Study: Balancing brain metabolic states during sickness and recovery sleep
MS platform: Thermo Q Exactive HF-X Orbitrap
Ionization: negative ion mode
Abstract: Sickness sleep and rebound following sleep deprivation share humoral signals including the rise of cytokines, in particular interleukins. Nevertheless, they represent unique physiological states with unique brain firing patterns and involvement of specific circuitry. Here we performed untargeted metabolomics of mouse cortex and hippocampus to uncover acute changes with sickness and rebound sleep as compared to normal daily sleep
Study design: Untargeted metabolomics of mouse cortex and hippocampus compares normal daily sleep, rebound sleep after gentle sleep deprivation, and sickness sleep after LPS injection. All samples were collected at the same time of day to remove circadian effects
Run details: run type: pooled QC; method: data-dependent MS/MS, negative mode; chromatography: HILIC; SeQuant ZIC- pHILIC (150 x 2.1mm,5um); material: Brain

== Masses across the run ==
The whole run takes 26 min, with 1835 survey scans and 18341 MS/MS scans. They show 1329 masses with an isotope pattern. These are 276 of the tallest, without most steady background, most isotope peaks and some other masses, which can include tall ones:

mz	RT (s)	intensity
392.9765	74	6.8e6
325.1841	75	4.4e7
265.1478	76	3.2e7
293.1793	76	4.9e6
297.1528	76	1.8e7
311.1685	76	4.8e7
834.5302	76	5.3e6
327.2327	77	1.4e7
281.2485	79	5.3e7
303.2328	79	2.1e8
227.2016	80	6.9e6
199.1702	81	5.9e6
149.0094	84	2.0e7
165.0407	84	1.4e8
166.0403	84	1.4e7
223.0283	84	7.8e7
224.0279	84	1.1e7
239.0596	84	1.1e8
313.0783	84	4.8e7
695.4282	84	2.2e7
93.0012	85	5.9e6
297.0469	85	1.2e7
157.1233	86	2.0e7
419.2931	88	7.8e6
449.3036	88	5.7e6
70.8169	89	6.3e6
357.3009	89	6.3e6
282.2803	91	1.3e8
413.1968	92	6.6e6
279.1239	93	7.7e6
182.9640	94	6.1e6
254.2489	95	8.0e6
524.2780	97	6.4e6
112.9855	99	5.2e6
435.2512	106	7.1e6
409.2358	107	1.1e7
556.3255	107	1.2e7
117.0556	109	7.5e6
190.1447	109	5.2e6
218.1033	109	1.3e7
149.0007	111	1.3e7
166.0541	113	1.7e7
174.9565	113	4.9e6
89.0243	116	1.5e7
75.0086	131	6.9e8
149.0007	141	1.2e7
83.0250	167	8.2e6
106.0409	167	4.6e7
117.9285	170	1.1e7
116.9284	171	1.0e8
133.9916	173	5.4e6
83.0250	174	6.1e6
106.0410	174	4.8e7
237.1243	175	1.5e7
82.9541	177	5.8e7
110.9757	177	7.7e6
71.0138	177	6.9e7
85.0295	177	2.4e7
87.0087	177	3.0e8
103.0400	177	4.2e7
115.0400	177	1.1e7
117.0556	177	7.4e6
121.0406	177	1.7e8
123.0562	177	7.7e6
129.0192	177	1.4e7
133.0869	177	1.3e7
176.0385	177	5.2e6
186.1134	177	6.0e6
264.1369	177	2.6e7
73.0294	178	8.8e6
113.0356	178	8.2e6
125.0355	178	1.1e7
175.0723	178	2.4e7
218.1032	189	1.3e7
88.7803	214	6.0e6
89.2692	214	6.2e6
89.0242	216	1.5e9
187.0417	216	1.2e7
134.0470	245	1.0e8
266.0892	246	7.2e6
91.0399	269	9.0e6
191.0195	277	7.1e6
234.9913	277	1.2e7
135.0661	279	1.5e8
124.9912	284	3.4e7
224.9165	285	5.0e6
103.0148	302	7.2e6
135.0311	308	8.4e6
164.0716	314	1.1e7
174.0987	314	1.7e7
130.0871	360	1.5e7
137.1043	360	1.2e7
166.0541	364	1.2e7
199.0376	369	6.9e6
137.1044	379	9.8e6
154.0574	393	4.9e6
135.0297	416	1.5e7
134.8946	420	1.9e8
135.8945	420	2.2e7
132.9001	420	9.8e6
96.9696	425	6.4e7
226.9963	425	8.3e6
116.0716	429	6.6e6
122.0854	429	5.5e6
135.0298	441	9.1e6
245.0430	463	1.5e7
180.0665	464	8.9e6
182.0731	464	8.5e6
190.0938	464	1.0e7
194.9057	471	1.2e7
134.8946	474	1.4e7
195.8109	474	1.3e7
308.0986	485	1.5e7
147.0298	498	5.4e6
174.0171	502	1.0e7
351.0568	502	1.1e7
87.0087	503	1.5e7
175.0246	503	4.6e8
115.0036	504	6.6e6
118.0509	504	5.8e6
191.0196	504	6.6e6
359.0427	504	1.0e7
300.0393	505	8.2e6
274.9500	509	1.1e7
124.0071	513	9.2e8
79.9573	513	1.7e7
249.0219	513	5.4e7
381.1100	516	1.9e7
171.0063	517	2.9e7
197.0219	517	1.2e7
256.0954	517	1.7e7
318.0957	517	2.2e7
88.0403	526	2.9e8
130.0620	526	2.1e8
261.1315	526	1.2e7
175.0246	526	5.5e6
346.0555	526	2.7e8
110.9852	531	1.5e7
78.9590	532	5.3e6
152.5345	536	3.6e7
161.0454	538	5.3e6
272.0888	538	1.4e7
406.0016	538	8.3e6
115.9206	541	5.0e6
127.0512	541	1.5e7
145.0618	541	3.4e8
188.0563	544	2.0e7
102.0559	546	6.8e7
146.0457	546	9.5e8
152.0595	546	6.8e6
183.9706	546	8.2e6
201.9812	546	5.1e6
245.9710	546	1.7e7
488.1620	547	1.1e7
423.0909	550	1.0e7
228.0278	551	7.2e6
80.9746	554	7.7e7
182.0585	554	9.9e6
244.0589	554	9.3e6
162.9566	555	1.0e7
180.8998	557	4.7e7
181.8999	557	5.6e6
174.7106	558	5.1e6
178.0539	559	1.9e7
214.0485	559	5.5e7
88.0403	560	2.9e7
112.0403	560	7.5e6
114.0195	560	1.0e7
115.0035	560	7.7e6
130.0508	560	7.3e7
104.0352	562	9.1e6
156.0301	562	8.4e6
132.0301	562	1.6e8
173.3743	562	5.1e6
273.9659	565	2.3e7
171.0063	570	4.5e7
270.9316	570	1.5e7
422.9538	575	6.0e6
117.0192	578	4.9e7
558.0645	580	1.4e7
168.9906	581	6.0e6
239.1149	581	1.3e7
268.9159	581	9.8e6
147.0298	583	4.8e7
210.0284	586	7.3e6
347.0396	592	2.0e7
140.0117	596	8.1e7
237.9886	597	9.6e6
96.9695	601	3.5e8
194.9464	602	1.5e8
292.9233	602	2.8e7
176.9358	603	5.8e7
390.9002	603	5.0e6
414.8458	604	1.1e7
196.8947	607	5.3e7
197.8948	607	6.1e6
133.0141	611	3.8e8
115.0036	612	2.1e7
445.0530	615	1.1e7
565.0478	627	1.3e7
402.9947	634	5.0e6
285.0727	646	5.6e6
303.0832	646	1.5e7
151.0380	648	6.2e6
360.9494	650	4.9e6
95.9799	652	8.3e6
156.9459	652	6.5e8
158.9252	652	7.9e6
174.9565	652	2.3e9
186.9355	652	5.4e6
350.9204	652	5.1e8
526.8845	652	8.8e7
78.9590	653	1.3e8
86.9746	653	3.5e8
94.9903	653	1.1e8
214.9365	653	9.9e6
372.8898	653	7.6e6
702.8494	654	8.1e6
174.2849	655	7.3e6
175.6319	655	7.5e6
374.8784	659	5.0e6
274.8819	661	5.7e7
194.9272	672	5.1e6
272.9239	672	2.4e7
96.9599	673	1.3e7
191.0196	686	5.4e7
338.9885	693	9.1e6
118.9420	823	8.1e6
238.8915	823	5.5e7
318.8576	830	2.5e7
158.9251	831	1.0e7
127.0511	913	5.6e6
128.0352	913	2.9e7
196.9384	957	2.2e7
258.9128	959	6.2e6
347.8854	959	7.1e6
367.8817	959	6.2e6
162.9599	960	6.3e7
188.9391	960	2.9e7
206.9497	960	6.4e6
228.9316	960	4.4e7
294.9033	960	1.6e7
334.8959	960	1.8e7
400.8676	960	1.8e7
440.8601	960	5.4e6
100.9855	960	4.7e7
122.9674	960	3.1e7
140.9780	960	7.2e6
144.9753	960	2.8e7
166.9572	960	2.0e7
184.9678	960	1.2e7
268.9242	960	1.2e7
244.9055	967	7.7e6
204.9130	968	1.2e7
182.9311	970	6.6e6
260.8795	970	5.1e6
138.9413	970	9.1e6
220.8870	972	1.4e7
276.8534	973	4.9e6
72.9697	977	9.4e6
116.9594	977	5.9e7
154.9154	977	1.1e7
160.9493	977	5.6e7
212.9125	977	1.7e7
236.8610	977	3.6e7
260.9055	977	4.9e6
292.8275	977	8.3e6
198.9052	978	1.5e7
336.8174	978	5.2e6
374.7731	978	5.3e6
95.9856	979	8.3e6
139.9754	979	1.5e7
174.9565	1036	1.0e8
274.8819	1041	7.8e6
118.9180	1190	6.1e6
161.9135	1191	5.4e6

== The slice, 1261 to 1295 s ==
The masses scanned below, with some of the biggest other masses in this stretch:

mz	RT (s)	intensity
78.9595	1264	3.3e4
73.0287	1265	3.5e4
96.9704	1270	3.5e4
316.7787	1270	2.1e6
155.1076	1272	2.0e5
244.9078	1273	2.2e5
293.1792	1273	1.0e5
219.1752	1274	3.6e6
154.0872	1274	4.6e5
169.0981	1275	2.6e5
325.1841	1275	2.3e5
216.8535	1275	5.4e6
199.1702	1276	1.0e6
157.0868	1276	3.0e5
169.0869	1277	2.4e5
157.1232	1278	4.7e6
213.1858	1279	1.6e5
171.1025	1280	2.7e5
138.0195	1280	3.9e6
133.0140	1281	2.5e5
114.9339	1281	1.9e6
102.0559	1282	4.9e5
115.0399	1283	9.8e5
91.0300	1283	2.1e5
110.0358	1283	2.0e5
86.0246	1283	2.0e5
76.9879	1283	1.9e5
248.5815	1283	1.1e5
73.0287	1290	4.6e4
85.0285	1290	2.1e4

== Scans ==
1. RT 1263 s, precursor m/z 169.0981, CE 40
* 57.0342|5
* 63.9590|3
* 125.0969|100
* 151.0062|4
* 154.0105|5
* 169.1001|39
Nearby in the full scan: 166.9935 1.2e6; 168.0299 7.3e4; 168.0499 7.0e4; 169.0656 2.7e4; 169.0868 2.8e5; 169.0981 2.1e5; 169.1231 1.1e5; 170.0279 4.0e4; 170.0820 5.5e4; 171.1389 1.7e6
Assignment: C8H13N2O2-; most likely C8H14N2O2 as [M-H]-. No structure assigned. The spectrum may be mixed.

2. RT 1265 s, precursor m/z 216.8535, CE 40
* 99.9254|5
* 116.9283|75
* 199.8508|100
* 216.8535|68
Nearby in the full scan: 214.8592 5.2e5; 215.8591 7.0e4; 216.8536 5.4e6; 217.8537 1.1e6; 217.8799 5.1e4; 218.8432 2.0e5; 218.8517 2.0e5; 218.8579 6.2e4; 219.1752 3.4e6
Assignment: Likely inorganic or metal-containing ion. (p = 0.80)

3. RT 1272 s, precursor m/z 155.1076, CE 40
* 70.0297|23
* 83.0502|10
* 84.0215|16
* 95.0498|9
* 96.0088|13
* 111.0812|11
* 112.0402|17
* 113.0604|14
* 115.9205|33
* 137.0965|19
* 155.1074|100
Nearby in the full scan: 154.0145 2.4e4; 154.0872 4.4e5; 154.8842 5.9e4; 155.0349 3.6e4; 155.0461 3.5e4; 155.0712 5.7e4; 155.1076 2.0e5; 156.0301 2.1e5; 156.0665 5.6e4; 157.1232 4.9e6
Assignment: C9H15O2-; most likely C9H16O2 as [M-H]-. No structure assigned. The spectrum may be mixed.

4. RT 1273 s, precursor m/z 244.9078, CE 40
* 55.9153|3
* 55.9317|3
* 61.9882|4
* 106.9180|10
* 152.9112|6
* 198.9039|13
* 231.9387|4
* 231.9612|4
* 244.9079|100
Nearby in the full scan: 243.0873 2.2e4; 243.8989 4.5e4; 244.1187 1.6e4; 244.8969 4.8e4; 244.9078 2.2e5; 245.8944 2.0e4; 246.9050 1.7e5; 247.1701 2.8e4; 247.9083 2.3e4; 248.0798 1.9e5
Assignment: Likely inorganic or metal-containing ion. (p = 0.80)

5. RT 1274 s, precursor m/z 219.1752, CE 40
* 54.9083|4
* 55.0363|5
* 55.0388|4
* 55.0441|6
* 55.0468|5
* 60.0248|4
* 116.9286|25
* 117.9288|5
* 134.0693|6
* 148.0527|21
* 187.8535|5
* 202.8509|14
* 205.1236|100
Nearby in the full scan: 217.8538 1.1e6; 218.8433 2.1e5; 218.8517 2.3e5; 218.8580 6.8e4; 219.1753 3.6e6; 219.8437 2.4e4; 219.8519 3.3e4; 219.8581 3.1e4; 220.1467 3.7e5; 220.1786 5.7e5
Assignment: Ion formula probably C15H23O-. Some main peaks are unassigned, so the spectrum may be mixed.

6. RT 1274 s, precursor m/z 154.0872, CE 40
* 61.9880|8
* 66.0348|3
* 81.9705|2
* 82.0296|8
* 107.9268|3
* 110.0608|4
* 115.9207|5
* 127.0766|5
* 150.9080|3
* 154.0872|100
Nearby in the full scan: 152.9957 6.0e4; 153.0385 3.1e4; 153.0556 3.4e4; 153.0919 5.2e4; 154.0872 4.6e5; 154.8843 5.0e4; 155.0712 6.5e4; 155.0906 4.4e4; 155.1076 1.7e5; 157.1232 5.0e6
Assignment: Ion formula probably C8H12NO2-.

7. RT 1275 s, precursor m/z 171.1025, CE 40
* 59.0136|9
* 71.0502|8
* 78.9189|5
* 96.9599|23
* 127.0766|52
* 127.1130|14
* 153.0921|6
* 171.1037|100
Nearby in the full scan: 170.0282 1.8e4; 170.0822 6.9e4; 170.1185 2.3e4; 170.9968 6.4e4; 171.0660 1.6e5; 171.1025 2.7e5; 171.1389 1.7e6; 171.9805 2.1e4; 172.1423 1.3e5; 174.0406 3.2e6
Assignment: Ion formula probably C9H15O3-. (p = 0.90) The spectrum may be mixed.
Peaks: 59.0136 = C2H3O2-; 71.0502 = C4H7O-; 127.0766 = C7H11O2-; 127.1130 = C8H15O-; 153.0921 = C9H13O2-; 171.1037 = precursor

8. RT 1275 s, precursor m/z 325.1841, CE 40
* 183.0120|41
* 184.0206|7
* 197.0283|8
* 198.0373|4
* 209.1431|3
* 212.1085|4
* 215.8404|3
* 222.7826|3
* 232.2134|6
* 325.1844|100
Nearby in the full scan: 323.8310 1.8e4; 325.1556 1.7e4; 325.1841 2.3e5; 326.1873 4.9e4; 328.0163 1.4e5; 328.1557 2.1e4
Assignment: [M-H]- of C18H30O3S; a weak lead is 4-dodecan-6-ylbenzenesulfonic acid, CCCCCCC(CCCCC)c1ccc(S(=O)(=O)O)cc1 or something close to it. (p = 0.52). Likely class: Benzene and substituted derivatives.
Peaks: 183.0120 = C8H7O3S-; 184.0206 = C8H8O3S-•; 197.0283 = C9H9O3S-; 325.1844 = precursor

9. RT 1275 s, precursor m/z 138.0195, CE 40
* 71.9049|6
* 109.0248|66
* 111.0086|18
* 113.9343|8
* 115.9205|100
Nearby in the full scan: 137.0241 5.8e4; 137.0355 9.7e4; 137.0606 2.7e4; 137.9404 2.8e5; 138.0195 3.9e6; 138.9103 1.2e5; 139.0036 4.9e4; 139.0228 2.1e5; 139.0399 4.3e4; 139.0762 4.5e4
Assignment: C6H4NO3-; most likely C6H5NO3 as [M-H]-. No structure assigned. Some main peaks are unassigned, so the spectrum may be mixed.

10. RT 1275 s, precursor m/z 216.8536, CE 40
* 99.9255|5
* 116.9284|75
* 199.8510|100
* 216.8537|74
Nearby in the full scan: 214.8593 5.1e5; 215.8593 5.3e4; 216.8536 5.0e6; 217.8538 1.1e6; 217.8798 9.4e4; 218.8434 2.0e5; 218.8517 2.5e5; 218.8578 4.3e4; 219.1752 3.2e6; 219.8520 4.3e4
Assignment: Likely inorganic or metal-containing ion. (p = 0.80)

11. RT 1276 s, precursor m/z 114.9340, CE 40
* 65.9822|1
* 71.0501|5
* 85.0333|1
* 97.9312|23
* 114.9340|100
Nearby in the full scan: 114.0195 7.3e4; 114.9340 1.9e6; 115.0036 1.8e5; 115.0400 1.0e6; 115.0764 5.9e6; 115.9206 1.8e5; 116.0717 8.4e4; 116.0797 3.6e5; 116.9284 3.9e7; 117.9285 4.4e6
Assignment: Likely inorganic or metal-containing ion. (p = 0.65) The spectrum may be mixed.

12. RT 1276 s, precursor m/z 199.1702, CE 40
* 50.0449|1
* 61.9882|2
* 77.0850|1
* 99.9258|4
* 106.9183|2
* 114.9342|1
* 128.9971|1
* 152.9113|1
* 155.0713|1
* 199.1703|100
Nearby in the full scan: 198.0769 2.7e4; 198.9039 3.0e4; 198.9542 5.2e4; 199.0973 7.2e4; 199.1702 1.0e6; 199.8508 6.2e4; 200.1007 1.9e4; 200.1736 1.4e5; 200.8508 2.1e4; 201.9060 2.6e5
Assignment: Composition C12H23O2-; not identified further.

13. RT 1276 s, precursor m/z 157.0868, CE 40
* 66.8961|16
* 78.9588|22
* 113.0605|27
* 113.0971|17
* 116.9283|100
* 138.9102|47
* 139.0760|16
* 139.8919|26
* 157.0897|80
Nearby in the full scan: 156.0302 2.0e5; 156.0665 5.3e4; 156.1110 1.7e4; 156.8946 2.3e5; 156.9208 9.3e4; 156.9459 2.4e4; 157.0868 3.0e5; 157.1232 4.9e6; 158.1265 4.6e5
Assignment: Composition C8H13O3-; not identified further. The spectrum may be mixed.

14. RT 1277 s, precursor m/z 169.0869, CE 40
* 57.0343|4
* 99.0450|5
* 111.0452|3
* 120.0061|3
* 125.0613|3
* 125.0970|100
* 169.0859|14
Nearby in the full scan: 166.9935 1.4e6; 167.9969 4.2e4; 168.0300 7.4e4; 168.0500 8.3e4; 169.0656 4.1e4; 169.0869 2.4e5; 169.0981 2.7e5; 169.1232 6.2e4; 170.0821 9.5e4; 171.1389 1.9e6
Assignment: C9H13O3-; most likely C9H14O3 as [M-H]-. No structure assigned. This scan alone may not settle the call. (p = 0.87) The spectrum may be mixed.
Chance of each structure for C9H14O3 [M-H]-: 12% CC(=O)C1CC(C(=O)O)C1(C)C; 5% 2,2-dimethyl-4-oxocyclohexane-1-carboxylic acid, CC1(C)CC(=O)CCC1C(=O)O; 5% 2,2-dimethyl-5-oxocyclohexane-1-carboxylic acid, CC1(C)CCC(=O)CC1C(=O)O; 78% not listed
Peaks: 99.0450 = C5H7O2-; 125.0970 = C8H13O-; 169.0859 = precursor

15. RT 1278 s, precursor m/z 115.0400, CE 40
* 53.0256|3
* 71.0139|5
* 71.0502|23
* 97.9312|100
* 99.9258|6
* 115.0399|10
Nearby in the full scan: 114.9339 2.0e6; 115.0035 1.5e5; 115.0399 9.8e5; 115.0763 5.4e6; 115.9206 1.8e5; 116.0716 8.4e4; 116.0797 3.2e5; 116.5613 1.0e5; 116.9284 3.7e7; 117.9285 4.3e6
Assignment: C5H7O3-; most likely C5H8O3 as [M-H]-. No structure assigned. The spectrum may be mixed.

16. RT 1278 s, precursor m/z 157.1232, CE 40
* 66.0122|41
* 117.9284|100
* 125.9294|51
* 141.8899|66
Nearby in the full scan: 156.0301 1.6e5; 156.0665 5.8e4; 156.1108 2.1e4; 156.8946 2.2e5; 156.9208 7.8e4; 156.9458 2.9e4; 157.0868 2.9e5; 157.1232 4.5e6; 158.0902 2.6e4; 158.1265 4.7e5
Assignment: Composition C9H17O2-; not identified further. Some main peaks are unassigned, so the spectrum may be mixed.

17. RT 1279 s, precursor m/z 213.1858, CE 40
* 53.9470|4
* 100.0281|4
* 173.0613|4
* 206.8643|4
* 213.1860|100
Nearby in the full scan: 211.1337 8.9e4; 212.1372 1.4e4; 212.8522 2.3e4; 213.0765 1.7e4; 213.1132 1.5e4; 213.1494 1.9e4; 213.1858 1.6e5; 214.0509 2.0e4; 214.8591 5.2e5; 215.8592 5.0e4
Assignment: Composition C13H25O2-; not identified further.

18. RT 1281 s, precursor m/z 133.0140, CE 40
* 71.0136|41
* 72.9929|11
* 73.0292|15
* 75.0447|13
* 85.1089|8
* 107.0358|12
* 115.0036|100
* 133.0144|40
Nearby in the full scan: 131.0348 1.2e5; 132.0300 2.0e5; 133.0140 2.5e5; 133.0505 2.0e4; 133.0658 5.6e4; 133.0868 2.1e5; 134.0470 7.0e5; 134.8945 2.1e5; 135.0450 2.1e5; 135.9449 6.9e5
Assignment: Composition C4H5O5-; not identified further. This scan alone may not settle the call. (p = 0.94) The spectrum may be mixed.
Peaks: 71.0136 = C3H3O2-; 72.9929 = C2HO3-; 115.0036 = C4H3O4-; 133.0144 = precursor

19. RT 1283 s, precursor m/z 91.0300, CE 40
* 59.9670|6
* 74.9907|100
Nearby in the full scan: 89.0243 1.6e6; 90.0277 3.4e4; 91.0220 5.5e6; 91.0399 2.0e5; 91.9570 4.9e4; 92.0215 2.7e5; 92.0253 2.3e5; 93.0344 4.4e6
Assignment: Ion formula probably C5H3N2-. Another ion of the same compound would help confirm this. Some main peaks are unassigned, so the spectrum may be mixed. The spectrum may be mixed.

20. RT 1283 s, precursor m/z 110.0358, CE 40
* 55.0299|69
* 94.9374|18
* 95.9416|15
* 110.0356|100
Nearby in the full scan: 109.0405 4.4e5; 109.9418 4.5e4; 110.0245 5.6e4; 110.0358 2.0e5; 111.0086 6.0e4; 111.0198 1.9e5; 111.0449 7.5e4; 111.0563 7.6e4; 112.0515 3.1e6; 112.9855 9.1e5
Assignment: C4H4N3O-; most likely C4H5N3O as [M-H]-. No structure assigned. (p = 0.90).
Peaks: 55.0299 = C2H3N2-; 110.0356 = precursor

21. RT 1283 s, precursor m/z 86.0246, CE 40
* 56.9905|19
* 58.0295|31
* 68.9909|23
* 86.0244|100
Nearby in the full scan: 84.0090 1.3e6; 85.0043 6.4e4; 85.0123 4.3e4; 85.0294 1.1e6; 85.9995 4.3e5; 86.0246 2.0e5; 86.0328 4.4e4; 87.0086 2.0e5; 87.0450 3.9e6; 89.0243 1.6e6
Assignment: C3H4NO2-; most likely C3H5NO2 as [M-H]-. No structure assigned. The spectrum may be mixed.

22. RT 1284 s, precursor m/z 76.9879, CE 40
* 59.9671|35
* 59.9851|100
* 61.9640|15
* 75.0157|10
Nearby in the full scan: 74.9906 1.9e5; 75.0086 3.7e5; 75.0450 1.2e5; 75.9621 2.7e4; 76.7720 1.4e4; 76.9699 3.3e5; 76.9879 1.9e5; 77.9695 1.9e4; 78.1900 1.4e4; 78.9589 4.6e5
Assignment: Ion formula probably C2H3OS-. What was isolated is the M+2 isotope of that ion. The spectrum may be mixed.

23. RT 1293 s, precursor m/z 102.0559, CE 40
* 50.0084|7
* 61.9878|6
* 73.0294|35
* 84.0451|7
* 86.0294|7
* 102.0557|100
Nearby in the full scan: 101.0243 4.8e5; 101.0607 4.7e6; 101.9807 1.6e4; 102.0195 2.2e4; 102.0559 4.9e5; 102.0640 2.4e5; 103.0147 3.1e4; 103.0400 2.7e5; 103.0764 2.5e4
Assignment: Precursor loses H2O to 84.0451. Formula candidates: C4H8NO2-, score 0.86. Assuming C4H8NO2-: assigned ions: 84.0451 C4H6NO-, 73.0294 C3H5O2-.

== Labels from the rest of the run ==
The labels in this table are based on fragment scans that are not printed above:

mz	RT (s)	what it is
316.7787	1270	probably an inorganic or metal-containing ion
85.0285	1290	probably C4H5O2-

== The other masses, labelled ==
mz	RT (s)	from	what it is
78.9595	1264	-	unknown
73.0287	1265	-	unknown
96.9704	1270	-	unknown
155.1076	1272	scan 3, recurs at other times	probably C9H16O2 [M-H]- (the spectrum may be mixed) (perhaps background, or a peak's tail)
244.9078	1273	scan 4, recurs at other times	probably an inorganic or metal-containing ion (perhaps background, or a peak's tail)
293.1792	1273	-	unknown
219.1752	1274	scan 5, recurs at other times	tentatively C15H23O- (the spectrum may be mixed) (perhaps background, or a peak's tail)
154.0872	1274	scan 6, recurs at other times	tentatively C8H12NO2- (perhaps background, or a peak's tail)
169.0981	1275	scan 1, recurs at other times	probably C8H14N2O2 [M-H]- (the spectrum may be mixed) (perhaps background, or a peak's tail)
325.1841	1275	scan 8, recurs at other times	tentatively 4-dodecan-6-ylbenzenesulfonic acid or an isomer, C18H30O3S [M-H]-, usually a lab contaminant (perhaps background, or a peak's tail)
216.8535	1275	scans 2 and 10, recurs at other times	probably an inorganic or metal-containing ion (perhaps background, or a peak's tail)
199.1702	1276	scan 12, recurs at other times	probably C12H23O2- (perhaps background, or a peak's tail)
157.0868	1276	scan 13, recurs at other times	probably C8H13O3- (the spectrum may be mixed) (perhaps background, or a peak's tail)
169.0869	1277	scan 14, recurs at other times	probably C9H14O3 [M-H]- (the spectrum may be mixed) (perhaps background, or a peak's tail)
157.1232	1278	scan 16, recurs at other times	probably C9H17O2- (the spectrum may be mixed) (perhaps background, or a peak's tail)
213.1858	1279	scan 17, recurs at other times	probably C13H25O2- (perhaps background, or a peak's tail)
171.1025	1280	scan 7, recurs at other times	tentatively C9H15O3- (the spectrum may be mixed) (perhaps background, or a peak's tail)
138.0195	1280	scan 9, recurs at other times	probably C6H5NO3 [M-H]- (the spectrum may be mixed) (perhaps background, or a peak's tail)
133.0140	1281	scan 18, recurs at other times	probably C4H5O5- (the spectrum may be mixed) (perhaps background, or a peak's tail)
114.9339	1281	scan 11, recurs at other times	probably an inorganic or metal-containing ion (perhaps background, or a peak's tail)
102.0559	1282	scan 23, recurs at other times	unknown (perhaps background, or a peak's tail)
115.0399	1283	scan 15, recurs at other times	probably C5H8O3 [M-H]- (the spectrum may be mixed) (perhaps background, or a peak's tail)
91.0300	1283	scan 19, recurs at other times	tentatively C5H3N2- (the spectrum may be mixed) (perhaps background, or a peak's tail)
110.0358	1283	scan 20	probably C4H5N3O [M-H]-
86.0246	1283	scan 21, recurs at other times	probably C3H5NO2 [M-H]- (the spectrum may be mixed) (perhaps background, or a peak's tail)
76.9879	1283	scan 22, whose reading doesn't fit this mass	unknown
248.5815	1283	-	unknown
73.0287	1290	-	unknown